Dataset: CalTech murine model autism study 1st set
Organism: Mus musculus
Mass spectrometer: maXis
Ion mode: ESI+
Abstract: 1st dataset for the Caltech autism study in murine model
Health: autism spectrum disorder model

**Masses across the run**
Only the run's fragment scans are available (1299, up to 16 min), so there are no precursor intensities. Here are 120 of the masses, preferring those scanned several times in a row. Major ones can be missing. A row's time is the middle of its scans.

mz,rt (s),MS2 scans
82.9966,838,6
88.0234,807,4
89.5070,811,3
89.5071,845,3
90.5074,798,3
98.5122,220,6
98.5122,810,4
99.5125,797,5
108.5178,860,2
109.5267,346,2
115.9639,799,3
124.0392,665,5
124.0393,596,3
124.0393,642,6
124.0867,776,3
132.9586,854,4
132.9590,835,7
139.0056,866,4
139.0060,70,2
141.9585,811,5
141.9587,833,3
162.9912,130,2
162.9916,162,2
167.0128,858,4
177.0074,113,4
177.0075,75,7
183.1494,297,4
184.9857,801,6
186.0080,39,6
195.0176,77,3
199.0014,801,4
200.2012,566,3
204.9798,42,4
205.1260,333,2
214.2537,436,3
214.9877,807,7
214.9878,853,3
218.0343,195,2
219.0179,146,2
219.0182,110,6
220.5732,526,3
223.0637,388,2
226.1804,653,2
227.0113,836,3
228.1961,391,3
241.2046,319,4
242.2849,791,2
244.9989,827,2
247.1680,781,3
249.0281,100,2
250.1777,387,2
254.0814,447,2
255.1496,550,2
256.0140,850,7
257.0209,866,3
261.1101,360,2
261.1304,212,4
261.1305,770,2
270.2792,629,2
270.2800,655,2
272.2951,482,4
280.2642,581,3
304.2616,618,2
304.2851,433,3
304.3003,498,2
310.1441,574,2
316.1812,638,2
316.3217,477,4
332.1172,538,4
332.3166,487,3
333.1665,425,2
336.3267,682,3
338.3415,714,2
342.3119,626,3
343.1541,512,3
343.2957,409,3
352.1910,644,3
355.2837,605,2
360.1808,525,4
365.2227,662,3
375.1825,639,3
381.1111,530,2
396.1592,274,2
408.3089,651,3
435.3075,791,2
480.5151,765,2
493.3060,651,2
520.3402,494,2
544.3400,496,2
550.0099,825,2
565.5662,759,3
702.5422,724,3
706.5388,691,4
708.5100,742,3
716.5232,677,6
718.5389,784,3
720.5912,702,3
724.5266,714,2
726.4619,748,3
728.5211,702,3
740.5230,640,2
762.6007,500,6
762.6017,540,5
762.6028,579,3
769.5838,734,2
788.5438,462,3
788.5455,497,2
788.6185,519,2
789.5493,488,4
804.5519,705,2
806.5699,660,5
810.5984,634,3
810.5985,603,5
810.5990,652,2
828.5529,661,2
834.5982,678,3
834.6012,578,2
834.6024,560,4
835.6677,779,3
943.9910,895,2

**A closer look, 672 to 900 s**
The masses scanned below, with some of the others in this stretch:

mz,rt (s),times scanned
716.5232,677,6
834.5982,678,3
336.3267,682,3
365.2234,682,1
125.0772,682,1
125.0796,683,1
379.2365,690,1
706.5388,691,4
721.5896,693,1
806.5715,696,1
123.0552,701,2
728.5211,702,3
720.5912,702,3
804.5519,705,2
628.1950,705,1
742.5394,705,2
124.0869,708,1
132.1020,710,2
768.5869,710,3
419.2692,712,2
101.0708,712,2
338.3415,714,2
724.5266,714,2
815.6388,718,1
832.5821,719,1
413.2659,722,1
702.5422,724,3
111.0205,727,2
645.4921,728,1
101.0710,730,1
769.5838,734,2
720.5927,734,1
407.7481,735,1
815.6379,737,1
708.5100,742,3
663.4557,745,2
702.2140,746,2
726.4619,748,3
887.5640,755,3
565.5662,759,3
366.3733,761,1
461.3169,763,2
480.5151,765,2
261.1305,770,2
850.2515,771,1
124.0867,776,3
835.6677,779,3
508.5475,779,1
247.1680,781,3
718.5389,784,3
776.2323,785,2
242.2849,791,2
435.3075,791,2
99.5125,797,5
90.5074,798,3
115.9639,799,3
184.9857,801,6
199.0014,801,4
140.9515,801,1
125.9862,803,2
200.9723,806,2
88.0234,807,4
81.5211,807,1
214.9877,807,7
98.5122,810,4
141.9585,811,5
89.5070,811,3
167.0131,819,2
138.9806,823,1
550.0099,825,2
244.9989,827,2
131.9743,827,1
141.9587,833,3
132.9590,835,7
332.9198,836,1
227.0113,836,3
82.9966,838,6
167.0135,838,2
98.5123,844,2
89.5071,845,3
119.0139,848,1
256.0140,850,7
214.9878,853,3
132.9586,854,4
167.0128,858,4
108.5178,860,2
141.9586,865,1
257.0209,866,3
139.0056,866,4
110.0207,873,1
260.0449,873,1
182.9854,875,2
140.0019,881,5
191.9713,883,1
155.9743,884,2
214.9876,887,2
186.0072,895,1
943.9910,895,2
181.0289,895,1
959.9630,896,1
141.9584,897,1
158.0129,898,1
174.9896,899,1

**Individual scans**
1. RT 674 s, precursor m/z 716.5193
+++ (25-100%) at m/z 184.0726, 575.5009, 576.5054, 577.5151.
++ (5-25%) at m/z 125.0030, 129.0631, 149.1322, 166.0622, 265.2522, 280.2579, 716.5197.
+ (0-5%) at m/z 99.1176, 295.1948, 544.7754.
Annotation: Ion formula C39H75NO8P+; adduct and structure open. Confidence 1.00. Likely class: Glycerophospholipids.
Peak formulas, by exact mass:
- 149.1322 C11H17+
- 166.0622 C5H13NO3P+
- 184.0726 C5H15NO4P+
- 265.2522 C18H33O+
- 575.5009 C37H67O4+ (C2H8NO4P lost)
- 576.5054 C33H71NO4P+ (C6H4O4 lost)
- 577.5151 C37H69O4+ (C2H6NO4P lost)
- 716.5197 C39H75NO8P+ precursor

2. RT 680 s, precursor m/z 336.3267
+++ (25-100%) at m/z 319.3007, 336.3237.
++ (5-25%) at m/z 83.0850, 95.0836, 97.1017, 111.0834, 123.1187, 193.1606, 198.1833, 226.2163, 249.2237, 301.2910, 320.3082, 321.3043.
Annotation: Tentative composition C22H42NO+. Confidence 0.72.
Peak formulas, by exact mass:
- 83.0850 C6H11+
- 97.1017 C7H13+
- 198.1833 C12H24NO+ (C10H18 lost)
- 226.2163 C14H28NO+ (C8H14 lost)
- 319.3007 C22H39O+ (NH3 lost)
- 336.3237 C22H42NO+ precursor

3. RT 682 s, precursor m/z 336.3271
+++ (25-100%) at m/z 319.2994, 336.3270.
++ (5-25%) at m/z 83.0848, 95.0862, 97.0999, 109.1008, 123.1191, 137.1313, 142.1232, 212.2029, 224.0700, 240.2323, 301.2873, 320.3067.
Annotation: Tentatively the lipid FA 22:2 amide (C22H41NO, [M+H]+). Confidence 0.75.
Peak formulas, by exact mass:
- 83.0848 C6H11+
- 95.0862 C7H11+
- 97.0999 C7H13+
- 109.1008 C8H13+
- 137.1313 C10H17+ (C12H25NO lost)
- 142.1232 C8H16NO+ (C14H26 lost)
- 240.2323 C15H30NO+ (C7H12 lost)
- 301.2873 C22H37+ (H2O + NH3 lost)
- 319.2994 C22H39O+ (NH3 lost)
- 336.3270 C22H42NO+ precursor

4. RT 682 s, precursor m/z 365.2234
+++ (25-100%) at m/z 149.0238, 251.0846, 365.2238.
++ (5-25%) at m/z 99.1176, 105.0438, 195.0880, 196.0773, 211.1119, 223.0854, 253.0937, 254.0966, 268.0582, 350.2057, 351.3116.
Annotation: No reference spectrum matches. Formula: undetermined.

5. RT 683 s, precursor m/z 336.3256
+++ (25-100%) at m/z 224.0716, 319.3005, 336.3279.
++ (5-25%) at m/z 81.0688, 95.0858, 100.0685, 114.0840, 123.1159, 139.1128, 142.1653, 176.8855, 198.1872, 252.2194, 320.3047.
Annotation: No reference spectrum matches. Formula: undetermined.

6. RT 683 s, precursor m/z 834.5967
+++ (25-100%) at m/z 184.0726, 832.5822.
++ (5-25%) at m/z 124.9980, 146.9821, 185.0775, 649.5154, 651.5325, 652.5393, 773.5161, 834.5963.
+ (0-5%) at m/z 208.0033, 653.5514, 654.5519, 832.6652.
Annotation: [M+H]+ of PC 40:6, C48H84NO8P. Confidence 0.91.
Peak formulas, by exact mass:
- 184.0726 C5H15NO4P+
- 834.5963 C48H85NO8P+ precursor

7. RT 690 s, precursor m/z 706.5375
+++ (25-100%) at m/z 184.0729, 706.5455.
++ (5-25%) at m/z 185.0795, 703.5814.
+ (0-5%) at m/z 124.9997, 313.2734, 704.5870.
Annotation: Lipid: PC 30:0 (C38H76NO8P, [M+H]+).
Peak formulas, by exact mass:
- 124.9997 C2H6O4P+
- 184.0729 C5H15NO4P+
- 185.0795 C9H13O4+

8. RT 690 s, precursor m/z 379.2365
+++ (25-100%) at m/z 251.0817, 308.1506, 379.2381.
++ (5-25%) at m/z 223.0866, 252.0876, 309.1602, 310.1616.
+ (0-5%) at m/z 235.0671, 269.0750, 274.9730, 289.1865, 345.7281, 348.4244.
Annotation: [M+H]+ of C24H30N2O2; a weak lead is 1,4-bis(pentylamino)anthracene-9,10-dione, CCCCCNc1ccc(NCCCCC)c2c1C(=O)c1ccccc1C2=O or something close to it. Confidence 0.52. Likely class: Anthracenes.
Candidates for C24H30N2O2 [M+H]+, with the chance of each:
- 1,4-bis(pentylamino)anthracene-9,10-dione, CCCCCNc1ccc(NCCCCC)c2c1C(=O)c1ccccc1C2=O (0.42)
- 1,4-bis(3-methylbutylamino)anthracene-9,10-dione, CC(C)CCNc1ccc(NCCC(C)C)c2c1C(=O)c1ccccc1C2=O (0.10)
- none of these (0.48)
Peak formulas, by exact mass:
- 223.0866 C14H11N2O+ (C10H20O lost)
- 251.0817 C15H11N2O2+ (C9H20 lost)
- 308.1506 C19H20N2O2+•
- 309.1602 C19H21N2O2+ (C5H10 lost)
- 379.2381 C24H31N2O2+ precursor

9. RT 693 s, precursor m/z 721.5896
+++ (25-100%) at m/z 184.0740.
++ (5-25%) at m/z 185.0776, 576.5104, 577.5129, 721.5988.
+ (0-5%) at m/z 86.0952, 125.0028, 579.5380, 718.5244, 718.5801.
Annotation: C39H82N2O7P+; most likely C39H81N2O7P as [M+H]+. No structure assigned. Confidence 0.71.
Peak formulas, by exact mass:
- 576.5104 C33H71NO4P+ (C6H11NO3 lost)

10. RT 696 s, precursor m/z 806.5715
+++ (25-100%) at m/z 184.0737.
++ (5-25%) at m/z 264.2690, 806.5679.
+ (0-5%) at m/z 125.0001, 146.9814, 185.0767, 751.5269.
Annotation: C46H81NO8P+; most likely C46H80NO8P as [M+H]+. No structure assigned. Confidence 0.94. Likely class: Glycerophospholipids.
Peak formulas, by exact mass:
- 125.0001 C2H6O4P+
- 264.2690 C18H34N+
- 806.5679 C46H81NO8P+ precursor

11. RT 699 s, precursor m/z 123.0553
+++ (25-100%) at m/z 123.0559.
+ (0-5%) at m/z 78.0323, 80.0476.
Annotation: Tentative composition C6H7N2O+. This scan alone may not settle the call.

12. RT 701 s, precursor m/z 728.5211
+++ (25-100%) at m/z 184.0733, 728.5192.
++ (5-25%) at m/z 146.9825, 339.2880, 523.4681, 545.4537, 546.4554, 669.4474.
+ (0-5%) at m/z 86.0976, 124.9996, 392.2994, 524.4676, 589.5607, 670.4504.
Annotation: Tentative composition C38H76NNaO8P+. Confidence 0.87. Likely class: Glycerophospholipids.
Peak formulas, by exact mass:
- 146.9825 C4H4O4P+
- 669.4474 C35H67NaO8P+ (C3H9N lost)
- 728.5192 C38H76NNaO8P+ precursor

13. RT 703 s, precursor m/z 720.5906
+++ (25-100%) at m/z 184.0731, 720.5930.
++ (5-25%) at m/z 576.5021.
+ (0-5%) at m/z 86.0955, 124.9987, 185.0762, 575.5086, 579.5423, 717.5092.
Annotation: Level 3: PC O-32:0 | C40H82NO7P | [M+H]+.
Peak formulas, by exact mass:
- 184.0731 C5H15NO4P+
- 720.5930 C40H83NO7P+ precursor

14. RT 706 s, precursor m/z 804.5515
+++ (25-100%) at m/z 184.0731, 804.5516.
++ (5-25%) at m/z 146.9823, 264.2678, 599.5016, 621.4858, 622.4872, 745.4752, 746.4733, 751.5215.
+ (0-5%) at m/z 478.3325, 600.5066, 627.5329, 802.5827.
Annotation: [M+H]+ of PC 38:7, C46H78NO8P. Confidence 0.92.
Peak formulas, by exact mass:
- 184.0731 C5H15NO4P+
- 264.2678 C18H34N+
- 599.5016 C39H67O4+
- 745.4752 C43H70O8P+ (C3H9N lost)
- 746.4733 C42H69NO8P+ (C4H10 lost)
- 751.5215 C43H76O8P+ (C3H3N lost)
- 804.5516 C46H79NO8P+ precursor

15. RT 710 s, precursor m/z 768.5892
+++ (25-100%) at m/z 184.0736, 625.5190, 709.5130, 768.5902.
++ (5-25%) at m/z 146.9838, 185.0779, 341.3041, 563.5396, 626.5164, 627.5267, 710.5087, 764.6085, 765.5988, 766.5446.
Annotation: Tentatively the lipid PC O-36:4 (C44H82NO7P, [M+H]+). This scan alone may not settle the call. Confidence 0.69.
Peak formulas, by exact mass:
- 146.9838 C4H4O4P+
- 184.0736 C5H15NO4P+
- 341.3041 C21H41O3+
- 563.5396 C37H71O3+
- 709.5130 C41H74O7P+ (C3H9N lost)
- 710.5087 C40H73NO7P+ (C4H10 lost)
- 768.5902 C44H83NO7P+ precursor

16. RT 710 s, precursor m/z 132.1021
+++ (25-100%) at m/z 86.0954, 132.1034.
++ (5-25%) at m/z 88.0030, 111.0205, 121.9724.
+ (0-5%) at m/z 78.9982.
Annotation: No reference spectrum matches. Formula candidates: C6H14NO2+ 0.29. Neutral losses: CH2O2 to 86.0954.

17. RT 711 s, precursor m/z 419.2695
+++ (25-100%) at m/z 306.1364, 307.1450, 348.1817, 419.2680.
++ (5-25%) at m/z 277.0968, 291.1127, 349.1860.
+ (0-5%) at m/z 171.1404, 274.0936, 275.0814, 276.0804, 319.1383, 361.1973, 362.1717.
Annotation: Tentative composition C27H35N2O2+. Confidence 0.60.
Peak formulas, by exact mass:
- 277.0968 C17H13N2O2+ (C10H22 lost)
- 291.1127 C18H15N2O2+ (C9H20 lost)
- 306.1364 C19H18N2O2+•
- 307.1450 C19H19N2O2+ (C8H16 lost)
- 348.1817 C22H24N2O2+•
- 419.2680 C27H35N2O2+ precursor

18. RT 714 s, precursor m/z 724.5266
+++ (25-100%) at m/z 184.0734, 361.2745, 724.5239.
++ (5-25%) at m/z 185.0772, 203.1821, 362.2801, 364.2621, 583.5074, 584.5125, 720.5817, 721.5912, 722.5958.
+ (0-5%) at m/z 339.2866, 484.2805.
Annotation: Ion formula C41H75NO7P+; adduct and structure open. Confidence 0.99. Likely class: Glycerophospholipids.
Peak formulas, by exact mass:
- 184.0734 C5H15NO4P+
- 339.2866 C21H39O3+
- 484.2805 C25H43NO6P+
- 583.5074 C39H67O3+ (C2H8NO4P lost)
- 584.5125 C35H71NO3P+ (C6H4O4 lost)
- 724.5239 C41H75NO7P+ precursor

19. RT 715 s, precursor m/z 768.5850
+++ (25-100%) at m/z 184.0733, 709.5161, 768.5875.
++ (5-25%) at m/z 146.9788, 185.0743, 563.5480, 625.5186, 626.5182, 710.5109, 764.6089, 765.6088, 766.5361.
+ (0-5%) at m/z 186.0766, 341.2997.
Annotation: Likely the lipid PC O-36:4 (C44H82NO7P, [M+H]+). Confidence 0.75.
Peak formulas, by exact mass:
- 184.0733 C5H15NO4P+
- 709.5161 C41H74O7P+ (C3H9N lost)
- 710.5109 C40H73NO7P+ (C4H10 lost)
- 768.5875 C44H83NO7P+ precursor

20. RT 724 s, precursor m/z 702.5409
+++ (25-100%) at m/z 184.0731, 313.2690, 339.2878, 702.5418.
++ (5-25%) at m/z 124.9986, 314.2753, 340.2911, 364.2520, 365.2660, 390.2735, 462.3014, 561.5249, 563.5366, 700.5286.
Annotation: Tentative composition C39H77NO7P+. Confidence 0.75. Likely class: Glycerophospholipids.
Peak formulas, by exact mass:
- 124.9986 C2H6O4P+
- 184.0731 C5H15NO4P+
- 339.2878 C21H39O3+
- 365.2660 C22H37O4+
- 390.2735 C20H41NO4P+
- 561.5249 C37H69O3+ (C2H8NO4P lost)
- 563.5366 C37H71O3+ (C2H6NO4P lost)
- 702.5418 C39H77NO7P+ precursor

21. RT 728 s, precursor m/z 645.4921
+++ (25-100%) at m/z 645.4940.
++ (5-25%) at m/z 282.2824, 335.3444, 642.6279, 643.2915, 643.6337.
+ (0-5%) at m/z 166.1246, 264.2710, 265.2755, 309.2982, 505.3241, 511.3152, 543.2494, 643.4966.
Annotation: Tentative composition C34H70NaO9+. Another ion of the same compound would help confirm this.

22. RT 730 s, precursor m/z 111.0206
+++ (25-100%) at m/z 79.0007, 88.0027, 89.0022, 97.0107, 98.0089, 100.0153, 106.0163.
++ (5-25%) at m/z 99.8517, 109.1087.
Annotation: Tentative composition C2H8O3P+. This scan alone may not settle the call. Much of the strong signal is not assigned to this ion.

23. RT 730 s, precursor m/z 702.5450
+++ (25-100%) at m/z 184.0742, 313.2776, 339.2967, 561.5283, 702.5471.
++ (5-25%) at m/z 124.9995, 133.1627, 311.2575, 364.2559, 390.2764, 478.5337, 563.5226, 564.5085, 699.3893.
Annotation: Tentative composition C39H77NO7P+. Confidence 0.75. Likely class: Glycerophospholipids.
Peak formulas, by exact mass:
- 124.9995 C2H6O4P+
- 311.2575 C19H35O3+
- 313.2776 C22H35N+•
- 390.2764 C20H41NO4P+
- 478.5337 C33H68N+
- 564.5085 C32H71NO4P+ (C7H6O3 lost)
- 702.5471 C39H77NO7P+ precursor

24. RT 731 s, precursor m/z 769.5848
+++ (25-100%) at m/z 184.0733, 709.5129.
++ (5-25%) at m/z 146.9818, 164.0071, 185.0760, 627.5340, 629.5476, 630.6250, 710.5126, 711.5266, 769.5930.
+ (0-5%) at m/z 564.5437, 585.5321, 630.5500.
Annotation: Likely the lipid SM 38:4;O3 (C43H81N2O7P, [M+H]+). Confidence 0.74.
Peak formulas, by exact mass:
- 184.0733 C5H15NO4P+
- 709.5129 C41H74O7P+ (C2H8N2 lost)
- 710.5126 C40H73NO7P+ (C3H9N lost)
- 711.5266 C41H76O7P+ (C2H6N2 lost)

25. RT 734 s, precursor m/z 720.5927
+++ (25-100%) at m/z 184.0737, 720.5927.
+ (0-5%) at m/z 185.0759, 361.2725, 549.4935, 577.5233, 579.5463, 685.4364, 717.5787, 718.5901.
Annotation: [M+H]+ of PC O-32:0, C40H82NO7P (rule-based lipid annotation).

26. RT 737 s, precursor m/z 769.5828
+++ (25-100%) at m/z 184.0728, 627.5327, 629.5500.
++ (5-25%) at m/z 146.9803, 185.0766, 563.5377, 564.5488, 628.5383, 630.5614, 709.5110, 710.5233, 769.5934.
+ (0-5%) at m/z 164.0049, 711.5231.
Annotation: Likely the lipid SM 38:4;O3 (C43H81N2O7P, [M+H]+). Confidence 0.74.
Peak formulas, by exact mass:
- 184.0728 C5H15NO4P+
- 564.5488 C40H70N+
- 709.5110 C41H74O7P+ (C2H8N2 lost)

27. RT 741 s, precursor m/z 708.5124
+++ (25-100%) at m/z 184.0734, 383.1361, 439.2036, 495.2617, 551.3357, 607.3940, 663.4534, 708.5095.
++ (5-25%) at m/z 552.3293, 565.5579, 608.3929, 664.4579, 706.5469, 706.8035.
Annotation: Tentative composition C37H75NO9P+. This scan alone may not settle the call. Confidence 0.75.
Peak formulas, by exact mass:
- 184.0734 C5H15NO4P+
- 551.3357 C27H52O9P+ (C10H23N lost)
- 552.3293 C26H51NO9P+ (C11H24 lost)
- 607.3940 C31H60O9P+ (C6H15N lost)
- 608.3929 C30H59NO9P+ (C7H16 lost)
- 663.4534 C35H68O9P+ (C2H7N lost)
- 708.5095 C37H75NO9P+ precursor

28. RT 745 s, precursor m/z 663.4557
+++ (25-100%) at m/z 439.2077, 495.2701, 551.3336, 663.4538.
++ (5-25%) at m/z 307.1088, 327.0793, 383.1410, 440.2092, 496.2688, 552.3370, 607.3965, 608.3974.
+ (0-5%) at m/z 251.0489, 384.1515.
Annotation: Ion formula C42H64O4P+; adduct and structure open.

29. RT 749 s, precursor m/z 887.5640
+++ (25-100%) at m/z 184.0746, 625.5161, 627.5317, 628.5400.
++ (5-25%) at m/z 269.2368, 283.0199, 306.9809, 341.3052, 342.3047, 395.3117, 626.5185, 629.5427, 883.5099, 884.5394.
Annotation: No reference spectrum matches. Formula: undetermined.

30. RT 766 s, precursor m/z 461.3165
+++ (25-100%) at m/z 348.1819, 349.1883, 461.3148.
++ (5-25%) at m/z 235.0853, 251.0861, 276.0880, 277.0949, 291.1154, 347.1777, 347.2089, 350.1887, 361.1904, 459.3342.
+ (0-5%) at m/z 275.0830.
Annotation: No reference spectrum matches. Formula candidates: C30H41N2O2+ 0.18.

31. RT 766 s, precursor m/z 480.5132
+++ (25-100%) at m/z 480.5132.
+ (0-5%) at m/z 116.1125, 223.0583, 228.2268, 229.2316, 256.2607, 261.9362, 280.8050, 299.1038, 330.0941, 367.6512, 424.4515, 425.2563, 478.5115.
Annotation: Tentative composition C32H66NO+.

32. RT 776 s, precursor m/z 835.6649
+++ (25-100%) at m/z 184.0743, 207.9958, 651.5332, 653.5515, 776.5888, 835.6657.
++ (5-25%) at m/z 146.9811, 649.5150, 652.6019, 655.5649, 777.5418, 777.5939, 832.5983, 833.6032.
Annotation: Tentative composition C47H93N2NaO6P+. Confidence 0.75. Likely class: Sphingolipids.
Peak formulas, by exact mass:
- 146.9811 C2H5NaO4P+
- 207.9958 C3H8NNaO6P+
- 776.5888 C44H84NNaO6P+ (C3H9N lost)
- 835.6657 C47H93N2NaO6P+ precursor

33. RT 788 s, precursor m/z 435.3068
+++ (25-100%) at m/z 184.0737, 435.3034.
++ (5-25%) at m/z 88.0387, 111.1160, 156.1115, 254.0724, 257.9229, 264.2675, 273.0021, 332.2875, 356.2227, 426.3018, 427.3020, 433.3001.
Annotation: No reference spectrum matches. Formula: undetermined.

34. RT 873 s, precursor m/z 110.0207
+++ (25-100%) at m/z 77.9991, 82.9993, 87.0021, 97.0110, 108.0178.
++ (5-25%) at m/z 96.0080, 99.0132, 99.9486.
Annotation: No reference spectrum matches. Formula: undetermined.

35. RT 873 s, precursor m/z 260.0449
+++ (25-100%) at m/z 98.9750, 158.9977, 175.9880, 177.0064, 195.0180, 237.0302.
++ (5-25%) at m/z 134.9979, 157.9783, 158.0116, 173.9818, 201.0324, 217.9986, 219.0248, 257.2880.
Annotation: Reads as calcium adduct ion (CaC8H14NO6+). Confidence 0.95.

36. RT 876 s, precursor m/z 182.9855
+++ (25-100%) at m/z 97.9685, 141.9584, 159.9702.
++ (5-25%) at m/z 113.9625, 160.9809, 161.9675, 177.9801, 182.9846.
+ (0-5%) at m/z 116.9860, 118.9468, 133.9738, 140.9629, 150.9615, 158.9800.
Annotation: Reads as inorganic or metal-containing ion. Confidence 0.80.

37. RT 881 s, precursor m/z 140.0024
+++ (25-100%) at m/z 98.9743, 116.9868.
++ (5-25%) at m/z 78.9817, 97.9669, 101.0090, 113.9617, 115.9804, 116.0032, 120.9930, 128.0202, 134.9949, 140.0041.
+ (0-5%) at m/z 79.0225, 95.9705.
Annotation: Reads as inorganic or metal-containing ion. Confidence 0.80.

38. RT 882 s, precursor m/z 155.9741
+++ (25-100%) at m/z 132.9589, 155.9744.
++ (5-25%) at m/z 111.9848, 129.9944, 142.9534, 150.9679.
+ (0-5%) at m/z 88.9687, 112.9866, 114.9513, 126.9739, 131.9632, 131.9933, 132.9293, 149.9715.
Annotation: Reads as inorganic or metal-containing ion. Confidence 0.80.

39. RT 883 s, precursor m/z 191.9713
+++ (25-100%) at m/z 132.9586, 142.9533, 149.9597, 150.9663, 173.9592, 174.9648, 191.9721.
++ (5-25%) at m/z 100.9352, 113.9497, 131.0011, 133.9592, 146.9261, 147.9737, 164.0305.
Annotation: Tentative composition C5H4Cl2N3O+. This scan alone may not settle the call. Much of the strong signal is not assigned to this ion.

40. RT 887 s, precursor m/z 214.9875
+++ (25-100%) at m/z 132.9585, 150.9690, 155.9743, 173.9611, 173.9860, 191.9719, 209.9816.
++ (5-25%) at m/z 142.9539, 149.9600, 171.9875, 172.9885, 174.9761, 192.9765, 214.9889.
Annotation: Reads as inorganic or metal-containing ion. Confidence 0.80.

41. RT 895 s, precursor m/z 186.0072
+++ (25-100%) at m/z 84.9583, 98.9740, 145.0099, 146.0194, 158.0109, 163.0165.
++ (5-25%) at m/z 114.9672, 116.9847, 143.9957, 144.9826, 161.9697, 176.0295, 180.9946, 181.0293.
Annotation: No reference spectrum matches. Formula: undetermined. Neutral losses: CO to 158.0109, C2H2O to 143.9957.

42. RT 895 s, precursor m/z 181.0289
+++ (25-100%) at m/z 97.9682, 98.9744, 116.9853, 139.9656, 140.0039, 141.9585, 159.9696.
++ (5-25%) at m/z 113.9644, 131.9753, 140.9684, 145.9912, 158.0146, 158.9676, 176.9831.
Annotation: Reads as inorganic or metal-containing ion. This scan alone may not settle the call. Confidence 0.78.

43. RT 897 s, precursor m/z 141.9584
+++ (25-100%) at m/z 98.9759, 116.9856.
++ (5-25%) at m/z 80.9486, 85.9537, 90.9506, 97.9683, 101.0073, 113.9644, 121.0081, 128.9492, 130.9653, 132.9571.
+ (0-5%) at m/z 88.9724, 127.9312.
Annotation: Reads as inorganic or metal-containing ion. Confidence 0.80.

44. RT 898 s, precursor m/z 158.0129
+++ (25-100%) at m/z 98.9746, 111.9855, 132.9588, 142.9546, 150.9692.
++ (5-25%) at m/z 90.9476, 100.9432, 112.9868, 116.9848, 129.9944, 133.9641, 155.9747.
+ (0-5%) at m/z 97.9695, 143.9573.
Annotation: Reads as inorganic or metal-containing ion. Confidence 0.80.

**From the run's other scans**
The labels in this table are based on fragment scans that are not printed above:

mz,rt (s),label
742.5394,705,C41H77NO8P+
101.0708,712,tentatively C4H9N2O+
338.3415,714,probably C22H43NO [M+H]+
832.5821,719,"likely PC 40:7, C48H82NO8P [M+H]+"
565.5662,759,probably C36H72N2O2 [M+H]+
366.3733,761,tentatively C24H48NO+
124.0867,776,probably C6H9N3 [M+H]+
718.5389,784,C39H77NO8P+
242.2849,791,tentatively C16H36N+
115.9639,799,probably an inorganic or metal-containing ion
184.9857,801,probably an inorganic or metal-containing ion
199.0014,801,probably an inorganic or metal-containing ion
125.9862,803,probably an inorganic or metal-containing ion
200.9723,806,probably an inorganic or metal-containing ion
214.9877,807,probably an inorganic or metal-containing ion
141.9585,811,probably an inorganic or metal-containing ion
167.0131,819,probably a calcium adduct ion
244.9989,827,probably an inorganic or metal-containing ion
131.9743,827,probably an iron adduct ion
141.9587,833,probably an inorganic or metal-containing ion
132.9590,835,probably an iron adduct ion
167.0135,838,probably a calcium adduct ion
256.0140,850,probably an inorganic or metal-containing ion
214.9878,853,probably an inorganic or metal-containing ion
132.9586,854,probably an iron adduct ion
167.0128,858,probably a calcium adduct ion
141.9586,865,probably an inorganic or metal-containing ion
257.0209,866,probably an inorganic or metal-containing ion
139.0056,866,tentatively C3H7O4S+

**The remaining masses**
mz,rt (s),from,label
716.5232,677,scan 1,C39H75NO8P+
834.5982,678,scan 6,"PC 40:6, C48H84NO8P [M+H]+"
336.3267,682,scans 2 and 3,"tentatively FA 22:2 amide, C22H41NO [M+H]+, usually a lab contaminant"
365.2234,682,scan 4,no label
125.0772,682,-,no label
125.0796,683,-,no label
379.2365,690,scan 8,"tentatively 1,4-bis(pentylamino)anthracene-9,10-dione or an isomer, C24H30N2O2 [M+H]+, usually a lab contaminant"
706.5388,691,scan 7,"PC 30:0, C38H76NO8P [M+H]+"
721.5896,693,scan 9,probably C39H81N2O7P [M+H]+
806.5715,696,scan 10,probably C46H80NO8P [M+H]+
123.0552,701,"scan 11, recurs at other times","tentatively C6H7N2O+ (perhaps background, or a peak's tail)"
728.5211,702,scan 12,tentatively C38H76NNaO8P+
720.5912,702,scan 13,"PC O-32:0, C40H82NO7P [M+H]+"
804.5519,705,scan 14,"PC 38:7, C46H78NO8P [M+H]+"
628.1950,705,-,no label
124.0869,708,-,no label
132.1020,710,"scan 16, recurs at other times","no label (perhaps background, or a peak's tail)"
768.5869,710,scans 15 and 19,"likely PC O-36:4, C44H82NO7P [M+H]+"
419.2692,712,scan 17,tentatively C27H35N2O2+
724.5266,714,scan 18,C41H75NO7P+
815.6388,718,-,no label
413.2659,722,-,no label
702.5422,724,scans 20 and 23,tentatively C39H77NO7P+
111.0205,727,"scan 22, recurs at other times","tentatively C2H8O3P+ (the spectrum may be mixed) (perhaps background, or a peak's tail)"
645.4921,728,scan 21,tentatively C34H70NaO9+
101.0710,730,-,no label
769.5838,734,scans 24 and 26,"likely SM 38:4;O3, C43H81N2O7P [M+H]+"
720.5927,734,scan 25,"PC O-32:0, C40H82NO7P [M+H]+"
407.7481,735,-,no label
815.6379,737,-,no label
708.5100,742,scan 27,tentatively C37H75NO9P+
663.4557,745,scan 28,probably C42H64O4P+
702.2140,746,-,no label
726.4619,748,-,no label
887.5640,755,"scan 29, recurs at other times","no label (perhaps background, or a peak's tail)"
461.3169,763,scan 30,no label
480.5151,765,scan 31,tentatively C32H66NO+
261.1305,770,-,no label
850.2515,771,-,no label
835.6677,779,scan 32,tentatively C47H93N2NaO6P+
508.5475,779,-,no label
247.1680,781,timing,probably [2M+H]+ of the molecule that gives 124.0867 (C6H9N3)
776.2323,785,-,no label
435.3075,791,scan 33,no label
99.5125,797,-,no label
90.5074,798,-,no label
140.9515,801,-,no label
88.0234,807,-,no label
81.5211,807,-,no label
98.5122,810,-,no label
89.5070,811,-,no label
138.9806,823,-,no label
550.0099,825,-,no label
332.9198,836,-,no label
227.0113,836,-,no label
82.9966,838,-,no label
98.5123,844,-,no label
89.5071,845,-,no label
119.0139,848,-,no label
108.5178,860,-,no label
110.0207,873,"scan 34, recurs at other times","no label (perhaps background, or a peak's tail)"
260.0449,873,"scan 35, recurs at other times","probably a calcium adduct ion (perhaps background, or a peak's tail)"
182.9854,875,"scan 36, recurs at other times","probably an inorganic or metal-containing ion (perhaps background, or a peak's tail)"
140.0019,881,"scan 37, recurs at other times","probably an inorganic or metal-containing ion (perhaps background, or a peak's tail)"
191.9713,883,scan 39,tentatively C5H4Cl2N3O+ (the spectrum may be mixed)
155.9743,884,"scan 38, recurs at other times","probably an inorganic or metal-containing ion (perhaps background, or a peak's tail)"
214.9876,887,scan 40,probably an inorganic or metal-containing ion
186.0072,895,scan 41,no label
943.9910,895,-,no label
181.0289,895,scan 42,probably an inorganic or metal-containing ion
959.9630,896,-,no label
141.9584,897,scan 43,probably an inorganic or metal-containing ion
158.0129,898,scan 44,probably an inorganic or metal-containing ion
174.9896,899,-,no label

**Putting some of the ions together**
- At 776 s, 2 masses probably come from one molecule, C6H9N3: 124.0867 [M+H]+ and 247.1680 [2M+H]+.